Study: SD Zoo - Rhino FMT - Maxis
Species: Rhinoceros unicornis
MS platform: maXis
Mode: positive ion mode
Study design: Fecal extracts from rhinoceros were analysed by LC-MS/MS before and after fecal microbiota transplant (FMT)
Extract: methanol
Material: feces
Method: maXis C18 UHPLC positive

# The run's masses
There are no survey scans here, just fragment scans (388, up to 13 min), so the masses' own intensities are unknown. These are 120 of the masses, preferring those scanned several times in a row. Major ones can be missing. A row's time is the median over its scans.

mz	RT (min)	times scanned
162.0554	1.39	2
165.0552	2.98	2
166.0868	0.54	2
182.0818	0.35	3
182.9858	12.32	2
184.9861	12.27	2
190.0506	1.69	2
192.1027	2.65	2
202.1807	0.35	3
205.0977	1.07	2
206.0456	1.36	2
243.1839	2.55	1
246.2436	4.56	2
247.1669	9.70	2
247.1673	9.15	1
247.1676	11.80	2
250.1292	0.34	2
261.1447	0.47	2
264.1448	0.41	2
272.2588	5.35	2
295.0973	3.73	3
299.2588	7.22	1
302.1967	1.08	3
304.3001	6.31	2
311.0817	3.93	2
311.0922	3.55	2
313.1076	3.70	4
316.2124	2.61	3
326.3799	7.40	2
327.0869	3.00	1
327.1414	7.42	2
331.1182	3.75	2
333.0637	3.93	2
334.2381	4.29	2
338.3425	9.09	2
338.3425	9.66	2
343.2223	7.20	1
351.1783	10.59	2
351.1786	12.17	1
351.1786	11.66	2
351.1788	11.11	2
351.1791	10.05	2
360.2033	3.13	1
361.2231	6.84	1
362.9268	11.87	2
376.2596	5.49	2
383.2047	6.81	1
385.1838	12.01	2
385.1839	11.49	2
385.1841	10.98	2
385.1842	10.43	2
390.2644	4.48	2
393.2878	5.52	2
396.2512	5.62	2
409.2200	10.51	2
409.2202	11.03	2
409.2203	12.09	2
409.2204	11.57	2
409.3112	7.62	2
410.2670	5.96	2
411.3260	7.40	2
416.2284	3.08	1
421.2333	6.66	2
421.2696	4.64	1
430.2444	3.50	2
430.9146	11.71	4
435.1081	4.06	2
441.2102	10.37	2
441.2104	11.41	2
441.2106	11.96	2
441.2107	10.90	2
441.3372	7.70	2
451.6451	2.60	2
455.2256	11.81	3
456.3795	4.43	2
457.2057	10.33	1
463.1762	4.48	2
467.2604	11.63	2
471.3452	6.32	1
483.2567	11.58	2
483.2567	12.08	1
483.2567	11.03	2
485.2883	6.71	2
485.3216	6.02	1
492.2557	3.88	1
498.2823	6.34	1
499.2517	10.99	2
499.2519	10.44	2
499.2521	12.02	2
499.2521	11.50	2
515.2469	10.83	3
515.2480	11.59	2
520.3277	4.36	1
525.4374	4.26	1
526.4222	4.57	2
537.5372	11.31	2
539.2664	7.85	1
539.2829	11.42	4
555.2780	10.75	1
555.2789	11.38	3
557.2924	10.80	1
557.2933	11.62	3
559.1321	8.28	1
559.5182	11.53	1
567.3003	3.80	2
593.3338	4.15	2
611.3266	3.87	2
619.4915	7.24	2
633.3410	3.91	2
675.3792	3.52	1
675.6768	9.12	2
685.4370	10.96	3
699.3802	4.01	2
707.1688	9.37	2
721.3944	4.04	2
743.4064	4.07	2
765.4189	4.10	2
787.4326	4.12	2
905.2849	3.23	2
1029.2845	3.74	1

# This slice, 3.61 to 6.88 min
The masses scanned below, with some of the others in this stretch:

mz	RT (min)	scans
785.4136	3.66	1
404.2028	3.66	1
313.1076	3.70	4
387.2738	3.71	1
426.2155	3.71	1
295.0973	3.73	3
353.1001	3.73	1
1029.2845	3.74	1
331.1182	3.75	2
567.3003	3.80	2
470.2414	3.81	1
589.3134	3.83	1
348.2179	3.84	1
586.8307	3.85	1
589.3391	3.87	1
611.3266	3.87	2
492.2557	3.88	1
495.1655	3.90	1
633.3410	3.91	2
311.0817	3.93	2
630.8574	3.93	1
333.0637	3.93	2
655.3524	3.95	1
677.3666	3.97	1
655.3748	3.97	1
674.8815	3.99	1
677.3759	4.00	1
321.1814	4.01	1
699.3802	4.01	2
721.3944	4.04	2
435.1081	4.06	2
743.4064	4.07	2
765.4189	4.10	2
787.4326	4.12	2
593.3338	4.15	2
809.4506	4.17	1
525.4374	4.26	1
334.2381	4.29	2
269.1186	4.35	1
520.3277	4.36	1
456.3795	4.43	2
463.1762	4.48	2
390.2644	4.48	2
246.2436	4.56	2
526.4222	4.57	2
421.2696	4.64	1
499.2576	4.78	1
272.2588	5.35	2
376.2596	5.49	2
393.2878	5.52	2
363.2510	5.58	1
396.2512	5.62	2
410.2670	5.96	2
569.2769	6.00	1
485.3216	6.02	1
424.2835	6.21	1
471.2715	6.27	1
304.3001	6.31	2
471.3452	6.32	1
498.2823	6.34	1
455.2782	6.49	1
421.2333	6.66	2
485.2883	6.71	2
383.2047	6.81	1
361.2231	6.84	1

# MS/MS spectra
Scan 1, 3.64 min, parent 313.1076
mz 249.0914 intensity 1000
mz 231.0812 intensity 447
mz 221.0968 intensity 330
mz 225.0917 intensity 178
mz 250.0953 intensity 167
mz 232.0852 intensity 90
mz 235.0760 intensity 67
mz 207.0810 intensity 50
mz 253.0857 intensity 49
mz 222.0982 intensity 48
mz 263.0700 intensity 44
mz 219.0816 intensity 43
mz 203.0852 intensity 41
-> C18H17O5+; most likely C18H16O5 as [M+H]+. No structure assigned.
Assigned peaks:
- m/z 263.0700 C17H11O3+
- m/z 253.0857 C16H13O3+ (C2H4O2 lost)
- m/z 249.0914 C17H13O2+ (CH2O2 + H2O lost)
- m/z 235.0760 C16H11O2+ (C2H6O3 lost)
- m/z 231.0812 C17H11O+
- m/z 225.0917 C15H13O2+ (C3H4O3 lost)
- m/z 221.0968 C16H13O+ (C2H4O4 lost)
- m/z 219.0816 C16H11O+ (C2H6O4 lost)
- m/z 207.0810 C15H11O+
- m/z 203.0852 C16H11+

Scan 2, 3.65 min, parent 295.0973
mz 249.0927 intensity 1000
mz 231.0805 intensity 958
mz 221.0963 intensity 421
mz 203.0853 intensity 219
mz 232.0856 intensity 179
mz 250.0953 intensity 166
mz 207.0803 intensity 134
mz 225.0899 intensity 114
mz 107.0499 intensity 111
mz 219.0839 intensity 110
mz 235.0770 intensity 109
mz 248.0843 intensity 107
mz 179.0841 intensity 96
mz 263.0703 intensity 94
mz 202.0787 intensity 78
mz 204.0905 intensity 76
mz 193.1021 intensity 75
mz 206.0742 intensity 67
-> Composition C18H15O4+; not identified further.
Assigned peaks:
- m/z 263.0703 C17H11O3+ (CH4O lost)
- m/z 249.0927 C17H13O2+ (CH2O2 lost)
- m/z 248.0843 C17H12O2+•
- m/z 235.0770 C16H11O2+ (C2H4O2 lost)
- m/z 231.0805 C17H11O+ (CH2O2 + H2O lost)
- m/z 221.0963 C16H13O+ (C2H2O3 lost)
- m/z 207.0803 C15H11O+ (C3H4O3 lost)
- m/z 203.0853 C16H11+ (C2H4O4 lost)
- m/z 193.1021 C15H13+
- m/z 107.0499 C7H7O+

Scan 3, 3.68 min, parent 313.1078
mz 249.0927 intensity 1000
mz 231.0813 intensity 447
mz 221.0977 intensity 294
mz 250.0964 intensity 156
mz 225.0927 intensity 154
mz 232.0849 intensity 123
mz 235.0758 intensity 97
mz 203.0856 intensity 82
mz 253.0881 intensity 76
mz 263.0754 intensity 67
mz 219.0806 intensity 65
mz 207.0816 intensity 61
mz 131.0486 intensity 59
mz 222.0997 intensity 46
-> C18H17O5+; most likely C18H16O5 as [M+H]+. No structure assigned.
Assigned peaks:
- m/z 253.0881 C16H13O3+ (C2H4O2 lost)
- m/z 249.0927 C17H13O2+ (CH2O2 + H2O lost)
- m/z 235.0758 C16H11O2+ (C2H6O3 lost)
- m/z 231.0813 C17H11O+
- m/z 225.0927 C15H13O2+ (C3H4O3 lost)
- m/z 221.0977 C16H13O+ (C2H4O4 lost)
- m/z 219.0806 C16H11O+ (C2H6O4 lost)
- m/z 207.0816 C15H11O+
- m/z 203.0856 C16H11+
- m/z 131.0486 C9H7O+

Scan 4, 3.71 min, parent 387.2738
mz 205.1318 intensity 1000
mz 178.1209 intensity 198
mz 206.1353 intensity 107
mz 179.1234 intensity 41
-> Tentative composition C20H36N4NaO2+. This scan alone may not settle the call.
Assigned peaks:
- m/z 205.1318 C10H18N2NaO+
- m/z 178.1209 C9H17NNaO+

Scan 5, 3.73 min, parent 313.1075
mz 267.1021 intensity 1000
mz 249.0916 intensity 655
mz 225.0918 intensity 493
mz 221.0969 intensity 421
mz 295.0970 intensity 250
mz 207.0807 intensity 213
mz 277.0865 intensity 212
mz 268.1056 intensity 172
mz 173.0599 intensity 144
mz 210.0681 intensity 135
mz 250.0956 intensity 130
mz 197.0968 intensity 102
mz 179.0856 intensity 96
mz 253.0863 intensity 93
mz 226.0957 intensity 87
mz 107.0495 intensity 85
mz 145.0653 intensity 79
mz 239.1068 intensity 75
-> Composition C18H17O5+; not identified further.
Assigned peaks:
- m/z 295.0970 C18H15O4+ (H2O lost)
- m/z 277.0865 C18H13O3+ (2 H2O lost)
- m/z 267.1021 C17H15O3+ (CH2O2 lost)
- m/z 253.0863 C16H13O3+ (C2H4O2 lost)
- m/z 249.0916 C17H13O2+ (CH2O2 + H2O lost)
- m/z 239.1068 C16H15O2+ (C2H2O3 lost)
- m/z 225.0918 C15H13O2+ (C3H4O3 lost)
- m/z 221.0969 C16H13O+ (C2H4O4 lost)
- m/z 210.0681 C14H10O2+•
- m/z 207.0807 C15H11O+
- m/z 197.0968 C14H13O+
- m/z 179.0856 C14H11+
- m/z 173.0599 C11H9O2+
- m/z 145.0653 C10H9O+
- m/z 107.0495 C7H7O+

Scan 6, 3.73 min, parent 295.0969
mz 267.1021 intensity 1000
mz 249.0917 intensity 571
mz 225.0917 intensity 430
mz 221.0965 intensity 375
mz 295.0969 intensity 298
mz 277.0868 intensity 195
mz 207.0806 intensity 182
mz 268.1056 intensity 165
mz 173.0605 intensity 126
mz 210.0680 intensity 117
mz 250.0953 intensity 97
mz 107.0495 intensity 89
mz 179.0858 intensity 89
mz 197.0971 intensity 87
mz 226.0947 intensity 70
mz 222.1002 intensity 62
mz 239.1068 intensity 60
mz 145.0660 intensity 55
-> Composition C18H15O4+; not identified further.
Assigned peaks:
- m/z 295.0969 C18H15O4+ (precursor)
- m/z 277.0868 C18H13O3+ (H2O lost)
- m/z 267.1021 C17H15O3+ (CO lost)
- m/z 249.0917 C17H13O2+ (CH2O2 lost)
- m/z 239.1068 C16H15O2+ (C2O2 lost)
- m/z 225.0917 C15H13O2+ (C3H2O2 lost)
- m/z 221.0965 C16H13O+ (C2H2O3 lost)
- m/z 210.0680 C14H10O2+•
- m/z 207.0806 C15H11O+ (C3H4O3 lost)
- m/z 197.0971 C14H13O+ (C4H2O3 lost)
- m/z 179.0858 C14H11+
- m/z 173.0605 C11H9O2+
- m/z 145.0660 C10H9O+
- m/z 107.0495 C7H7O+

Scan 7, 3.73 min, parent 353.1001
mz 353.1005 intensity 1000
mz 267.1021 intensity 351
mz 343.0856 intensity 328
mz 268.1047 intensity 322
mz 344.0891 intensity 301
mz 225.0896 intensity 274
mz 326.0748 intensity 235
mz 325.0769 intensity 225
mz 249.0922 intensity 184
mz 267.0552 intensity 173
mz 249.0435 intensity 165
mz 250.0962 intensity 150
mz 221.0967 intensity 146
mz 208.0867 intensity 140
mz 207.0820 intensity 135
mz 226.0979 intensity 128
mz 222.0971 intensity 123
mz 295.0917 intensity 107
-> Tentative composition C18H18NaO6+. This scan alone may not settle the call.

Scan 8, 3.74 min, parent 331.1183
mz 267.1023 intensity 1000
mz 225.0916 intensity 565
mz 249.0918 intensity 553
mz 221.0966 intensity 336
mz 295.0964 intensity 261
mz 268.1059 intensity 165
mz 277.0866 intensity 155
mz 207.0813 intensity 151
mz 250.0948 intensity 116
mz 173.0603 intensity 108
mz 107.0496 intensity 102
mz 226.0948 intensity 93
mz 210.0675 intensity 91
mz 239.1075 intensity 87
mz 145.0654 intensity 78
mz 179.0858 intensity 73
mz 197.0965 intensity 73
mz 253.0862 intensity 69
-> C18H19O6+; most likely C18H18O6 as [M+H]+. No structure assigned.
Assigned peaks:
- m/z 295.0964 C18H15O4+ (2 H2O lost)
- m/z 277.0866 C18H13O3+ (3 H2O lost)
- m/z 267.1023 C17H15O3+ (CH2O2 + H2O lost)
- m/z 253.0862 C16H13O3+ (C2H6O3 lost)
- m/z 249.0918 C17H13O2+
- m/z 239.1075 C16H15O2+ (C2H4O4 lost)
- m/z 225.0916 C15H13O2+
- m/z 221.0966 C16H13O+
- m/z 207.0813 C15H11O+
- m/z 197.0965 C14H13O+
- m/z 179.0858 C14H11+
- m/z 173.0603 C11H9O2+
- m/z 145.0654 C10H9O+
- m/z 107.0496 C7H7O+

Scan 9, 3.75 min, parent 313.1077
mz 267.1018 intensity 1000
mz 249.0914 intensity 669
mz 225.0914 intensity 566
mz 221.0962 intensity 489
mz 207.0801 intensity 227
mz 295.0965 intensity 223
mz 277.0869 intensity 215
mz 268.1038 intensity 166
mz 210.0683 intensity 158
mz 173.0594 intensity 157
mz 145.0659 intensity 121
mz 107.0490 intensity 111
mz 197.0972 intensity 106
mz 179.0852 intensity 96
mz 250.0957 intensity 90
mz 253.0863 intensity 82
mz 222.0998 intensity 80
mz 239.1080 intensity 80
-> Appears at about the same time as scan 8, and together they fit one molecule, C18H18O6, as [M+H]+ there and [M+H-H2O]+ here. So this ion is probably C18H17O5+.
Assigned peaks:
- m/z 295.0965 C18H15O4+ (H2O lost)
- m/z 277.0869 C18H13O3+ (2 H2O lost)
- m/z 267.1018 C17H15O3+ (CH2O2 lost)
- m/z 253.0863 C16H13O3+ (C2H4O2 lost)
- m/z 249.0914 C17H13O2+ (CH2O2 + H2O lost)
- m/z 239.1080 C16H15O2+ (C2H2O3 lost)
- m/z 225.0914 C15H13O2+ (C3H4O3 lost)
- m/z 221.0962 C16H13O+ (C2H4O4 lost)
- m/z 210.0683 C14H10O2+•
- m/z 207.0801 C15H11O+
- m/z 197.0972 C14H13O+
- m/z 179.0852 C14H11+
- m/z 173.0594 C11H9O2+
- m/z 145.0659 C10H9O+
- m/z 107.0490 C7H7O+

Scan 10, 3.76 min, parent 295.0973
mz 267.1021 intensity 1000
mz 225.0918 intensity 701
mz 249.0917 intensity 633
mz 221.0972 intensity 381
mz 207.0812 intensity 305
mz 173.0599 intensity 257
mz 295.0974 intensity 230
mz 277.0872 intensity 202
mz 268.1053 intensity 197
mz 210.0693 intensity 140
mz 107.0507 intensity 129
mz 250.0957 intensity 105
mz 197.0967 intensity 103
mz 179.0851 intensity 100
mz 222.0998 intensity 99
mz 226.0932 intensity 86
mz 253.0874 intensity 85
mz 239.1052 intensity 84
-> Comes out with scan 8, and together they fit one molecule, C18H18O6, as [M+H]+ there and [M+H-2H2O]+ here. So this ion is probably C18H15O4+.
Assigned peaks:
- m/z 295.0974 C18H15O4+ (precursor)
- m/z 277.0872 C18H13O3+ (H2O lost)
- m/z 267.1021 C17H15O3+ (CO lost)
- m/z 253.0874 C16H13O3+ (C2H2O lost)
- m/z 249.0917 C17H13O2+ (CH2O2 lost)
- m/z 225.0918 C15H13O2+ (C3H2O2 lost)
- m/z 221.0972 C16H13O+ (C2H2O3 lost)
- m/z 210.0693 C14H10O2+•
- m/z 207.0812 C15H11O+ (C3H4O3 lost)
- m/z 197.0967 C14H13O+ (C4H2O3 lost)
- m/z 179.0851 C14H11+
- m/z 173.0599 C11H9O2+

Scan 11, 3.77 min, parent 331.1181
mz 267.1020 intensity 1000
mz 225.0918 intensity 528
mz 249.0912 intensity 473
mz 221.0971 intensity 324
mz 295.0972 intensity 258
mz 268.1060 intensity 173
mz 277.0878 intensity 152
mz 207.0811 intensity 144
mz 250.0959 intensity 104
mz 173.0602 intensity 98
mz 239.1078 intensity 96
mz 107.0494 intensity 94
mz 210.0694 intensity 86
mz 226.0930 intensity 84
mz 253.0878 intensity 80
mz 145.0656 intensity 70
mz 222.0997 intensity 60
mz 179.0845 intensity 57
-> C18H19O6+; most likely C18H18O6 as [M+H]+. No structure assigned.
Assigned peaks:
- m/z 295.0972 C18H15O4+ (2 H2O lost)
- m/z 277.0878 C18H13O3+ (3 H2O lost)
- m/z 267.1020 C17H15O3+ (CH2O2 + H2O lost)
- m/z 253.0878 C16H13O3+ (C2H6O3 lost)
- m/z 249.0912 C17H13O2+
- m/z 239.1078 C16H15O2+ (C2H4O4 lost)
- m/z 225.0918 C15H13O2+
- m/z 221.0971 C16H13O+
- m/z 207.0811 C15H11O+
- m/z 173.0602 C11H9O2+
- m/z 145.0656 C10H9O+
- m/z 107.0494 C7H7O+

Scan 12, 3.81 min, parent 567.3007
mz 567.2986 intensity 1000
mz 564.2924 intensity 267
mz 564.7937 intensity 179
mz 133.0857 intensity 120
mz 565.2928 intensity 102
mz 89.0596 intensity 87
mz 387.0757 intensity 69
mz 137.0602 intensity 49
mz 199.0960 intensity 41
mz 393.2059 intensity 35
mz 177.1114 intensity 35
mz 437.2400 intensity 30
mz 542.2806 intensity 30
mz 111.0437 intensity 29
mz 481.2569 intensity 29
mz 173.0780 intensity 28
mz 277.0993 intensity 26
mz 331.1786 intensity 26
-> Low-mass fragments fit 89.0596 C4H9O2+. Possible markers: 89.0596 (polyethylene glycol unit).

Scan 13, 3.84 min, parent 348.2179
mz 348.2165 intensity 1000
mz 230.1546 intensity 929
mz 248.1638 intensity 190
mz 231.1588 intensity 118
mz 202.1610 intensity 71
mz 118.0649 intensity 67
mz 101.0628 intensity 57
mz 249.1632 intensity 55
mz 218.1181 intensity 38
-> Composition C20H30NO4+; not identified further.
Assigned peaks:
- m/z 348.2165 C20H30NO4+ (precursor)
- m/z 249.1632 C19H21+
- m/z 248.1638 C15H22NO2+
- m/z 230.1546 C15H20NO+
- m/z 218.1181 C13H16NO2+
- m/z 118.0649 C8H8N+

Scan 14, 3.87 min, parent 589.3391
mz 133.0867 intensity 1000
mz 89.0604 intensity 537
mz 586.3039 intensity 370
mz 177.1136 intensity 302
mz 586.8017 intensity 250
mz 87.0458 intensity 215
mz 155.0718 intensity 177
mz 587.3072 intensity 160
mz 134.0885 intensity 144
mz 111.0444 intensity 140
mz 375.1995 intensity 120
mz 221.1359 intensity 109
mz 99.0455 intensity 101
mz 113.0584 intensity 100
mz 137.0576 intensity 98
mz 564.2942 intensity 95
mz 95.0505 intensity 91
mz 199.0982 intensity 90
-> Low-mass fragments fit 155.0718 C8H11O3+, 133.0867 C6H13O3+, 89.0604 C4H9O2+. Possible markers: 133.0867 (polyethylene glycol unit), 89.0604 (polyethylene glycol unit).

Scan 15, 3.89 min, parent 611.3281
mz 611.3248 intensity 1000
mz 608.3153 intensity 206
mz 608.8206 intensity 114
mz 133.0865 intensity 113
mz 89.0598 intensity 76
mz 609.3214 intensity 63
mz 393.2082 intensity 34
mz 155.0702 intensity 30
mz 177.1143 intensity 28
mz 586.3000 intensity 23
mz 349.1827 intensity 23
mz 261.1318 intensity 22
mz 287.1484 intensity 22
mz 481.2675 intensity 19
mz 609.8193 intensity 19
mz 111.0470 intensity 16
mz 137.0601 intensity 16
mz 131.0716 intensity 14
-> Low-mass fragments fit 131.0716 C6H11O3+, 89.0598 C4H9O2+. Possible markers: 89.0598 (polyethylene glycol unit).

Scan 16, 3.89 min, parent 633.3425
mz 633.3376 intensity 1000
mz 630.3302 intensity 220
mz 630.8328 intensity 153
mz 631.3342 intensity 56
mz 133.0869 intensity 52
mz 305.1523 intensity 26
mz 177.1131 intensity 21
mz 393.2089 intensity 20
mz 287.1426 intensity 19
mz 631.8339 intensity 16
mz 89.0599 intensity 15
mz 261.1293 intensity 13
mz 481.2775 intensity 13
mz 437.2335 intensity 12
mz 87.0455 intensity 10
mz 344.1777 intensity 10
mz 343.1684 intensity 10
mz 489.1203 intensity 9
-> Low-mass fragments fit 133.0869 C6H13O3+, 89.0599 C4H9O2+. Possible markers: 133.0869 (polyethylene glycol unit).

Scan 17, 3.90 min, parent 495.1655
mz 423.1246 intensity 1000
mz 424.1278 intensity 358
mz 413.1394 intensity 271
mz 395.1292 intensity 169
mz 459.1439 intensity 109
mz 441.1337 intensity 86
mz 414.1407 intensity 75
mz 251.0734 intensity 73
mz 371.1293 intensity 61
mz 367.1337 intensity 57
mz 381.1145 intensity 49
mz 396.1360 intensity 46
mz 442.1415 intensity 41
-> Tentative composition C27H27O9+.
Assigned peaks:
- m/z 459.1439 C27H23O7+ (2 H2O lost)
- m/z 441.1337 C27H21O6+ (3 H2O lost)
- m/z 423.1246 C27H19O5+
- m/z 413.1394 C26H21O5+
- m/z 395.1292 C26H19O4+
- m/z 381.1145 C25H17O4+
- m/z 371.1293 C24H19O4+
- m/z 367.1337 C25H19O3+

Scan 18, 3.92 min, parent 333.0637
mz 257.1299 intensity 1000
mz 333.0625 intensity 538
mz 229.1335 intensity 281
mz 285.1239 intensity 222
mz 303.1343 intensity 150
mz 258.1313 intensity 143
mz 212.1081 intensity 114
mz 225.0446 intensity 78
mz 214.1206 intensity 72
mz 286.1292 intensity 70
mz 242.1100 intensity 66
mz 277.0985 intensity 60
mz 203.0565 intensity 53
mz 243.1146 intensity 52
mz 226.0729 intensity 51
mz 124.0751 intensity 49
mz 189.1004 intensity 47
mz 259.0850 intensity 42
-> Composition C12H14N4NaO4S+; not identified further. This ion alone may not settle the call. Much of the strong signal is not assigned to this ion.

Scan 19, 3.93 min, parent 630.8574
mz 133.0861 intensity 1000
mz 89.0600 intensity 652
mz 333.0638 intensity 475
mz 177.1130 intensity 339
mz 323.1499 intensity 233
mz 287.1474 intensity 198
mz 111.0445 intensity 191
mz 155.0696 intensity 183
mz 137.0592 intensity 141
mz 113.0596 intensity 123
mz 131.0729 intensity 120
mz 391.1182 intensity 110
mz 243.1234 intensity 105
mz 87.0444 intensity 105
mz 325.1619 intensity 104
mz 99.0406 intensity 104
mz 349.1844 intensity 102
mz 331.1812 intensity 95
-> Low-mass fragments fit 89.0600 C4H9O2+, 87.0444 C4H7O2+. Possible markers: 89.0600 (polyethylene glycol unit).

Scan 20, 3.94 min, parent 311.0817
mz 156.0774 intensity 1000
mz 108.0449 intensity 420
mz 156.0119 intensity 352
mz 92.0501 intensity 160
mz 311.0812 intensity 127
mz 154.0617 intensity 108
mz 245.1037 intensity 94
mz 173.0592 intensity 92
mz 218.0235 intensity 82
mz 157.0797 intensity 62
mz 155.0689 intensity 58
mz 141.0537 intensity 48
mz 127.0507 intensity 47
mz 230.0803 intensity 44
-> [M+H]+ of C12H14N4O4S, probably Sulfadimethoxine, COc1cc(NS(=O)(=O)c2ccc(N)cc2)nc(OC)n1. Likely class: Benzene and substituted derivatives.
Assigned peaks:
- m/z 311.0812 C12H15N4O4S+ (precursor)
- m/z 245.1037 C12H13N4O2+ (H2O2S lost)
- m/z 218.0235 C6H8N3O4S+ (piece *S(=O)(=O)Nc1cc(OC)nc(OC)n1)
- m/z 156.0774 C6H10N3O2+ (piece *Nc1cc(OC)nc(OC)n1)
- m/z 156.0119 C6H6NO2S+ (piece *S(=O)(=O)c1ccc(N)cc1)
- m/z 154.0617 C6H8N3O2+ (piece *Nc1cc(OC)nc(OC)n1)
- m/z 127.0507 C5H7N2O2+
- m/z 108.0449 C6H6NO+
- m/z 92.0501 C6H6N+ (piece *c1ccc(N)cc1)
Chance of each structure for C12H14N4O4S [M+H]+:
- Sulfadimethoxine, COc1cc(NS(=O)(=O)c2ccc(N)cc2)nc(OC)n1 0.79
- sulphamoprine, COc1cc(OC)nc(NS(=O)(=O)c2ccc(N)cc2)n1 0.09
- Sulfadoxine, COc1ncnc(NS(=O)(=O)c2ccc(N)cc2)c1OC 0.05
- none of these 0.07

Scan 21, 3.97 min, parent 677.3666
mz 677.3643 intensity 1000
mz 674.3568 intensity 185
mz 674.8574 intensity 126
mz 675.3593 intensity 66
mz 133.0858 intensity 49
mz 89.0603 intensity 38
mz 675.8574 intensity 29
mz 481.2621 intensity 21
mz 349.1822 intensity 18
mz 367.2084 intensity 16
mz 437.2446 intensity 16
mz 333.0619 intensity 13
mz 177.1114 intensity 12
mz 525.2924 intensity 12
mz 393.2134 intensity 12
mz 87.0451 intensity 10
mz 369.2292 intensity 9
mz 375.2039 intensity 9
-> Low-mass fragments fit 89.0603 C4H9O2+, 87.0451 C4H7O2+. Possible markers: 89.0603 (polyethylene glycol unit).

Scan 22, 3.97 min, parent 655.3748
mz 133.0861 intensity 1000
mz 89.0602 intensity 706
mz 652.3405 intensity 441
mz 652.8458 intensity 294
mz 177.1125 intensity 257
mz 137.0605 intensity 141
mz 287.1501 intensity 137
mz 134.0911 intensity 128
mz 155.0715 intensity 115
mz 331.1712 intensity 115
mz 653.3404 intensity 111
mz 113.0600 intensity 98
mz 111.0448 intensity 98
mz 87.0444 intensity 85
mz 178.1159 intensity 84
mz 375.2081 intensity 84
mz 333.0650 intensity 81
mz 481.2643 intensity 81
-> Low-mass fragments fit 155.0715 C8H11O3+, 111.0448 C6H7O2+, 89.0602 C4H9O2+, 87.0444 C4H7O2+. Possible markers: 89.0602 (polyethylene glycol unit).

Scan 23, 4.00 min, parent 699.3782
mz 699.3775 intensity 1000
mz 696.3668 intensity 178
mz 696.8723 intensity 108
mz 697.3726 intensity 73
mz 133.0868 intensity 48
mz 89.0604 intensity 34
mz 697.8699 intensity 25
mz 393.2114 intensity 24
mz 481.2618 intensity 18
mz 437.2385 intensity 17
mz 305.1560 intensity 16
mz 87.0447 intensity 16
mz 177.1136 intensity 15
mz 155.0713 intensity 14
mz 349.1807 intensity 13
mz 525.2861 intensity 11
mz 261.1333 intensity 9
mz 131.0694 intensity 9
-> Low-mass fragments fit 155.0713 C8H11O3+, 133.0868 C6H13O3+, 89.0604 C4H9O2+, 87.0447 C4H7O2+. Possible markers: 133.0868 (polyethylene glycol unit), 89.0604 (polyethylene glycol unit).

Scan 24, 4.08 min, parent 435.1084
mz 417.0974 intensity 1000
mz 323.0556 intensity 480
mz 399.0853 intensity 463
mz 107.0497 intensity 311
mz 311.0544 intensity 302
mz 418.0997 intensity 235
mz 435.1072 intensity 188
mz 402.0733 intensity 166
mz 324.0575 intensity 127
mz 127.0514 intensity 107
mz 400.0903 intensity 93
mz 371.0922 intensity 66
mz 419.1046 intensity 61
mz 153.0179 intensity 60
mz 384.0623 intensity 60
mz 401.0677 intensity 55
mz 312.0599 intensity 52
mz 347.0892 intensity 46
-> C24H19O8+; most likely C24H18O8 as [M+H]+. No structure assigned.
Assigned peaks:
- m/z 435.1072 C24H19O8+ (precursor)
- m/z 417.0974 C24H17O7+ (H2O lost)
- m/z 402.0733 C23H14O7+•
- m/z 401.0677 C23H13O7+
- m/z 399.0853 C24H15O6+ (2 H2O lost)
- m/z 371.0922 C23H15O5+ (CH2O2 + H2O lost)
- m/z 323.0556 C18H11O6+
- m/z 311.0544 C17H11O6+
- m/z 153.0179 C7H5O4+
- m/z 107.0497 C7H7O+

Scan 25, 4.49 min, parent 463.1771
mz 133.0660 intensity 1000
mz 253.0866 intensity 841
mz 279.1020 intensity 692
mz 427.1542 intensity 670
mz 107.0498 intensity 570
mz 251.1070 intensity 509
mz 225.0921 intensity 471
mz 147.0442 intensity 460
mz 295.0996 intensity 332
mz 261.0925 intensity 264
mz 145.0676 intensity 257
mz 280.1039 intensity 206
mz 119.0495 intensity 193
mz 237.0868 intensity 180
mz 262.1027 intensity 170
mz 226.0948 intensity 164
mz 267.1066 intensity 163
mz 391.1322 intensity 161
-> Composition C27H27O7+; not identified further.
Assigned peaks:
- m/z 427.1542 C27H23O5+ (2 H2O lost)
- m/z 391.1322 C27H19O3+
- m/z 279.1020 C18H15O3+
- m/z 261.0925 C18H13O2+
- m/z 253.0866 C16H13O3+
- m/z 251.1070 C17H15O2+
- m/z 225.0921 C15H13O2+
- m/z 147.0442 C9H7O2+
- m/z 133.0660 C9H9O+
- m/z 119.0495 C8H7O+
- m/z 107.0498 C7H7O+

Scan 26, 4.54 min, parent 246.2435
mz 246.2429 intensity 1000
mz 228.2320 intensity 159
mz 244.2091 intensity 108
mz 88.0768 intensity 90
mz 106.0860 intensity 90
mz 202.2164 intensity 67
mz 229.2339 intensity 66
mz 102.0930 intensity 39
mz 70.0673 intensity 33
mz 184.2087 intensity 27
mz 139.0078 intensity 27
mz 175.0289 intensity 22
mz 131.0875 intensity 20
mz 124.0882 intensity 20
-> Composition C14H32NO2+; not identified further. Likely class: Fatty Acyls. This scan alone may not settle the call.
Assigned peaks:
- m/z 246.2429 C14H32NO2+ (precursor)
- m/z 228.2320 C14H30NO+ (H2O lost)
- m/z 202.2164 C12H28NO+ (C2H4O lost)

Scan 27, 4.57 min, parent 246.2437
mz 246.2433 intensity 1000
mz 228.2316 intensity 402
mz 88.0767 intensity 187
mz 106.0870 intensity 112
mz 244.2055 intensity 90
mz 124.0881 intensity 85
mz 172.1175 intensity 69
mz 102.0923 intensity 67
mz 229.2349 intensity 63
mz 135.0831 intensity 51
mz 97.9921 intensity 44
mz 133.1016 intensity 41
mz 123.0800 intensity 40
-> Composition C14H32NO2+; not identified further.
Assigned peaks:
- m/z 246.2433 C14H32NO2+ (precursor)
- m/z 228.2316 C14H30NO+ (H2O lost)

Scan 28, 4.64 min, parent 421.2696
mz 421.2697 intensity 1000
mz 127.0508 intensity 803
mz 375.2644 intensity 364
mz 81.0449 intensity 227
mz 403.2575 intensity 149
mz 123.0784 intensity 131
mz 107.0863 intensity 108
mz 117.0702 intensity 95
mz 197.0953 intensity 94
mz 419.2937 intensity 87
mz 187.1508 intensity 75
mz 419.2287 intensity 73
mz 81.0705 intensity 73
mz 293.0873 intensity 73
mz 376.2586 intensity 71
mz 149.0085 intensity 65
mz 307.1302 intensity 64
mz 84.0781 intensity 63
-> Composition C23H37N2O5+; not identified further. This scan alone may not settle the call.
Assigned peaks:
- m/z 421.2697 C23H37N2O5+ (precursor)
- m/z 375.2644 C22H35N2O3+ (CH2O2 lost)
- m/z 307.1302 C15H19N2O5+
- m/z 127.0508 C5H7N2O2+
- m/z 117.0702 C9H9+
- m/z 107.0863 C8H11+
- m/z 81.0705 C6H9+
- m/z 81.0449 C4H5N2+

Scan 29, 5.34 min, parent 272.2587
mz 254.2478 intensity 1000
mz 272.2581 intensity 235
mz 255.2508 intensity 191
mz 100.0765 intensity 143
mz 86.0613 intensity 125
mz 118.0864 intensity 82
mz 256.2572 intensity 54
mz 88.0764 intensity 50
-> C16H34NO2+; most likely C16H33NO2 as [M+H]+. No structure assigned.
Assigned peaks:
- m/z 272.2581 C16H34NO2+ (precursor)
- m/z 254.2478 C16H32NO+ (H2O lost)
- m/z 118.0864 C5H12NO2+
- m/z 100.0765 C5H10NO+
- m/z 88.0764 C4H10NO+
- m/z 86.0613 C4H8NO+
Chance of each structure for C16H33NO2 [M+H]+:
- CCCCCCCCCCCCN1CCOC(O)C1 (in silico) 0.11
- none of these 0.89

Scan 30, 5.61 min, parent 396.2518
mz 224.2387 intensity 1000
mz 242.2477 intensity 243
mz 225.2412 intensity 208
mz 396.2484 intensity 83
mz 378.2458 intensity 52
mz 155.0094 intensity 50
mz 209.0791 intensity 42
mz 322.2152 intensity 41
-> Tentative composition C18H39NO6P+. This scan alone may not settle the call.
Assigned peaks:
- m/z 396.2484 C18H39NO6P+ (precursor)
- m/z 322.2152 C15H33NO4P+ (C3H6O2 lost)
- m/z 242.2477 C15H32NO+
- m/z 224.2387 C15H30N+

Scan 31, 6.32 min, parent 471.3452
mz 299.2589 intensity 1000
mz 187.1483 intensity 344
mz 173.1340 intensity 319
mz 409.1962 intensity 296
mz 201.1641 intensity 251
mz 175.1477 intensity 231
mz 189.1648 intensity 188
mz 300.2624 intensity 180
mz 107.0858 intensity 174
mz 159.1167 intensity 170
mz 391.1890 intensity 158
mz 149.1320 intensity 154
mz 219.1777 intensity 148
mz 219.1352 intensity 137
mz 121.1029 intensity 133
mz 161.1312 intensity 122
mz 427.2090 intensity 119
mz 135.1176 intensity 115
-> Tentative composition C30H47O4+.
Assigned peaks:
- m/z 299.2589 C18H35O3+
- m/z 201.1641 C15H21+
- m/z 189.1648 C14H21+
- m/z 187.1483 C14H19+
- m/z 175.1477 C13H19+
- m/z 173.1340 C13H17+
- m/z 159.1167 C12H15+
- m/z 149.1320 C11H17+
- m/z 135.1176 C10H15+
- m/z 107.0858 C8H11+

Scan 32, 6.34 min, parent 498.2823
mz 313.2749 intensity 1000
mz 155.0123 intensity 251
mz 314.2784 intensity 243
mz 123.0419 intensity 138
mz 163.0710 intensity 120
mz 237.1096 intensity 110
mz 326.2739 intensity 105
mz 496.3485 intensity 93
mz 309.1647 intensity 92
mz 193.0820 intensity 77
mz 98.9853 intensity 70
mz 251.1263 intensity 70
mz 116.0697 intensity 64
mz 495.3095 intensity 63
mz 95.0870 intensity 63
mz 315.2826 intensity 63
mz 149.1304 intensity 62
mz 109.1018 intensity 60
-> Tentative composition C22H45NO9P+.
Assigned peaks:
- m/z 313.2749 C19H37O3+
- m/z 109.1018 C8H13+
- m/z 98.9853 H4O4P+

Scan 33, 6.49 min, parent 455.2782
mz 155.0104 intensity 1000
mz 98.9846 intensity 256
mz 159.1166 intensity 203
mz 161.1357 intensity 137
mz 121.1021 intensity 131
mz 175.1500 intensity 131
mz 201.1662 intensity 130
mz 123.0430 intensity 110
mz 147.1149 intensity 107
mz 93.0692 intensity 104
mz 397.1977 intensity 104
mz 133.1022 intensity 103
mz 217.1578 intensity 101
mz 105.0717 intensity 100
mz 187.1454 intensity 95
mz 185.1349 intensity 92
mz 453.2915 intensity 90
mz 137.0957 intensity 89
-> C21H44O8P+; most likely C21H43O8P as [M+H]+. No structure assigned. This scan alone may not settle the call.
Assigned peaks:
- m/z 397.1977 C17H34O8P+ (C4H10 lost)
- m/z 159.1166 C12H15+
- m/z 155.0104 C3H8O5P+
- m/z 137.0957 C9H13O+
- m/z 133.1022 C10H13+
- m/z 121.1021 C9H13+
- m/z 98.9846 H4O4P+
- m/z 93.0692 C7H9+

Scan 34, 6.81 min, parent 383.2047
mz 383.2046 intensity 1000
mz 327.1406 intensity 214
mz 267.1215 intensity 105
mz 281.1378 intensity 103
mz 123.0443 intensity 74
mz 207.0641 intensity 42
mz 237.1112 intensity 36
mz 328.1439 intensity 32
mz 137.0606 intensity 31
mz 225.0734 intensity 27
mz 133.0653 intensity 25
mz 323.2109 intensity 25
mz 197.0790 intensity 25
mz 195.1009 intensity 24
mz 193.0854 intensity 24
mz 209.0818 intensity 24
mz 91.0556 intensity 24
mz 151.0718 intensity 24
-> [M+Na]+ of C18H32O7, probably Tributyl citrate, CCCCOC(=O)CC(O)(CC(=O)OCCCC)C(=O)OCCCC.
Assigned peaks:
- m/z 383.2046 C18H32NaO7+ (precursor)
- m/z 327.1406 C14H24NaO7+ (C4H8 lost)
- m/z 267.1215 C12H20NaO5+
- m/z 225.0734 C9H14NaO5+
- m/z 209.0818 C11H13O4+
- m/z 207.0641 C9H12NaO4+
- m/z 197.0790 C8H14NaO4+
- m/z 137.0606 C8H9O2+
- m/z 133.0653 C9H9O+
Chance of each structure for C18H32O7 [M+Na]+:
- Tributyl citrate, CCCCOC(=O)CC(O)(CC(=O)OCCCC)C(=O)OCCCC 0.84
- tris(2-methylpropyl) 2-hydroxypropane-1,2,3-tricarboxylate, CC(C)COC(=O)CC(O)(CC(=O)OCC(C)C)C(=O)OCC(C)C 0.05
- none of these 0.11

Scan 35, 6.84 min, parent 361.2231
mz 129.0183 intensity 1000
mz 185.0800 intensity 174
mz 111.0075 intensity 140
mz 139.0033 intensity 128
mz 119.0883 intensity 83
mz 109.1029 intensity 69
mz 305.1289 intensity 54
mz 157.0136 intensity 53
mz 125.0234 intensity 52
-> Elutes with scan 34, and together they fit one molecule, C18H32O7, as [M+Na]+ there and [M+H]+ here. Level 2: Tributyl citrate | C18H32O7 | [M+H]+ | CCCCOC(=O)CC(O)(CC(=O)OCCCC)C(=O)OCCCC Stereochemistry is not determined.
Assigned peaks:
- m/z 157.0136 C6H5O5+
- m/z 129.0183 C5H5O4+
- m/z 111.0075 C5H3O3+

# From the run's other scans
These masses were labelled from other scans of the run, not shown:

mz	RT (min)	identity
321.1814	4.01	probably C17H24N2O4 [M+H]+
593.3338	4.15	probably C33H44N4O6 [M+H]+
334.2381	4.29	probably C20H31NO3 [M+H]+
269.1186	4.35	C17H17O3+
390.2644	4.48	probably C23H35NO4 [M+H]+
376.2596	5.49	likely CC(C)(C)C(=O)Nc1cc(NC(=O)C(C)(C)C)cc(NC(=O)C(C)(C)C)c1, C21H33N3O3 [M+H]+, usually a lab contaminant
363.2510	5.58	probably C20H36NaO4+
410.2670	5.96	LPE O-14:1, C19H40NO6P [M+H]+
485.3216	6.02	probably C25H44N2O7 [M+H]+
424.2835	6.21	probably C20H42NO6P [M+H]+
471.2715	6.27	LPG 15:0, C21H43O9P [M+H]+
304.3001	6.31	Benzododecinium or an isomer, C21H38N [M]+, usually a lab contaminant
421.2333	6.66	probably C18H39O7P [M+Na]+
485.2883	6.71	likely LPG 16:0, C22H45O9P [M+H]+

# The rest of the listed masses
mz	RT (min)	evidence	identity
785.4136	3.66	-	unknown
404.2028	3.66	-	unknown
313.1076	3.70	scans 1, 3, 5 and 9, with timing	probably [M+H-H2O]+ of the molecule that gives 331.1182 (C18H18O6)
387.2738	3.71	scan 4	tentatively C20H36N4NaO2+
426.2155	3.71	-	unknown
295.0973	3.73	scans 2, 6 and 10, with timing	probably [M+H-2H2O]+ of the molecule that gives 331.1182 (C18H18O6)
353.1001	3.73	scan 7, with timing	probably [M+Na]+ of the molecule that gives 331.1182 (C18H18O6)
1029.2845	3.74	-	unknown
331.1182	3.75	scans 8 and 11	probably C18H18O6 [M+H]+
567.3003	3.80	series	probably a PEG-type polymer or detergent, in a series with steps of C2H4O
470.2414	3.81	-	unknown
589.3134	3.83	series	probably a PEG-type polymer or detergent, in a series with steps of C2H4O
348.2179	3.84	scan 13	C20H30NO4+
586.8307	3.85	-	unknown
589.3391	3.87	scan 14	unknown
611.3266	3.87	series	probably a PEG-type polymer or detergent, in a series with steps of C2H4O
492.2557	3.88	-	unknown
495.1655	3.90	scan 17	tentatively C27H27O9+
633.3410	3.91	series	probably a PEG-type polymer or detergent, in a series with steps of C2H4O
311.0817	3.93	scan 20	likely Sulfadimethoxine, C12H14N4O4S [M+H]+, often an added standard
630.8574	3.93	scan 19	unknown
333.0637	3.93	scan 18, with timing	probably [M+Na]+ of the molecule that gives 311.0817 (likely Sulfadimethoxine), often an added standard
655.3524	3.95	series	probably a PEG-type polymer or detergent, in a series with steps of C2H4O
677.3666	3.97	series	probably a PEG-type polymer or detergent, in a series with steps of C2H4O
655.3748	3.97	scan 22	unknown
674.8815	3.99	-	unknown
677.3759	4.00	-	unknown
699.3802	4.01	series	probably a PEG-type polymer or detergent, in a series with steps of C2H4O
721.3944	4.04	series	probably a PEG-type polymer or detergent, in a series with steps of C2H4O
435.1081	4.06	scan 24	probably C24H18O8 [M+H]+
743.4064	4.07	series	probably a PEG-type polymer or detergent, in a series with steps of C2H4O
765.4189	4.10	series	probably a PEG-type polymer or detergent, in a series with steps of C2H4O
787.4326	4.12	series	probably a PEG-type polymer or detergent, in a series with steps of C2H4O
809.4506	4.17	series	probably a PEG-type polymer or detergent, in a series with steps of C2H4O
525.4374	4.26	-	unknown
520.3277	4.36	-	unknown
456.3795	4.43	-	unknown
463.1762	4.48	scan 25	C27H27O7+
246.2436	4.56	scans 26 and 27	probably C14H32NO2+
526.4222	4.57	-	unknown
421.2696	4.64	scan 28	probably C23H37N2O5+
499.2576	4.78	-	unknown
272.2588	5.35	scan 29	probably C16H33NO2 [M+H]+
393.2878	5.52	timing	probably [M+NH4]+ of the molecule that gives 376.2596 (C21H33N3O3), usually a lab contaminant
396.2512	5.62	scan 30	tentatively C18H39NO6P+
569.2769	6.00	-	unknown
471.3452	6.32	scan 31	tentatively C30H47O4+
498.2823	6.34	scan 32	tentatively C22H45NO9P+
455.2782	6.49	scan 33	probably C21H43O8P [M+H]+
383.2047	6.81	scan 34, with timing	probably [M+Na]+ of the molecule that gives 361.2231 (putatively Tributyl citrate), usually a lab contaminant
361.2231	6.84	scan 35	putatively Tributyl citrate, C18H32O7 [M+H]+, usually a lab contaminant

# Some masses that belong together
- At 3.75 min, 4 masses probably come from one molecule, C18H18O6: 331.1182 [M+H]+, 353.1001 [M+Na]+, 313.1076 [M+H-H2O]+ and 295.0973 [M+H-2H2O]+.
- At 3.93 min, 2 masses probably come from one molecule, likely Sulfadimethoxine (C12H14N4O4S), often an added standard: 311.0817 [M+H]+ and 333.0637 [M+Na]+.
- At 5.49 min, 2 masses probably come from one molecule, likely CC(C)(C)C(=O)Nc1cc(NC(=O)C(C)(C)C)cc(NC(=O)C(C)(C)C)c1 (C21H33N3O3), usually a lab contaminant: 376.2596 [M+H]+ and 393.2878 [M+NH4]+.
- At 6.84 min, 2 masses probably come from one molecule, putatively Tributyl citrate (C18H32O7), usually a lab contaminant: 361.2231 [M+H]+ and 383.2047 [M+Na]+.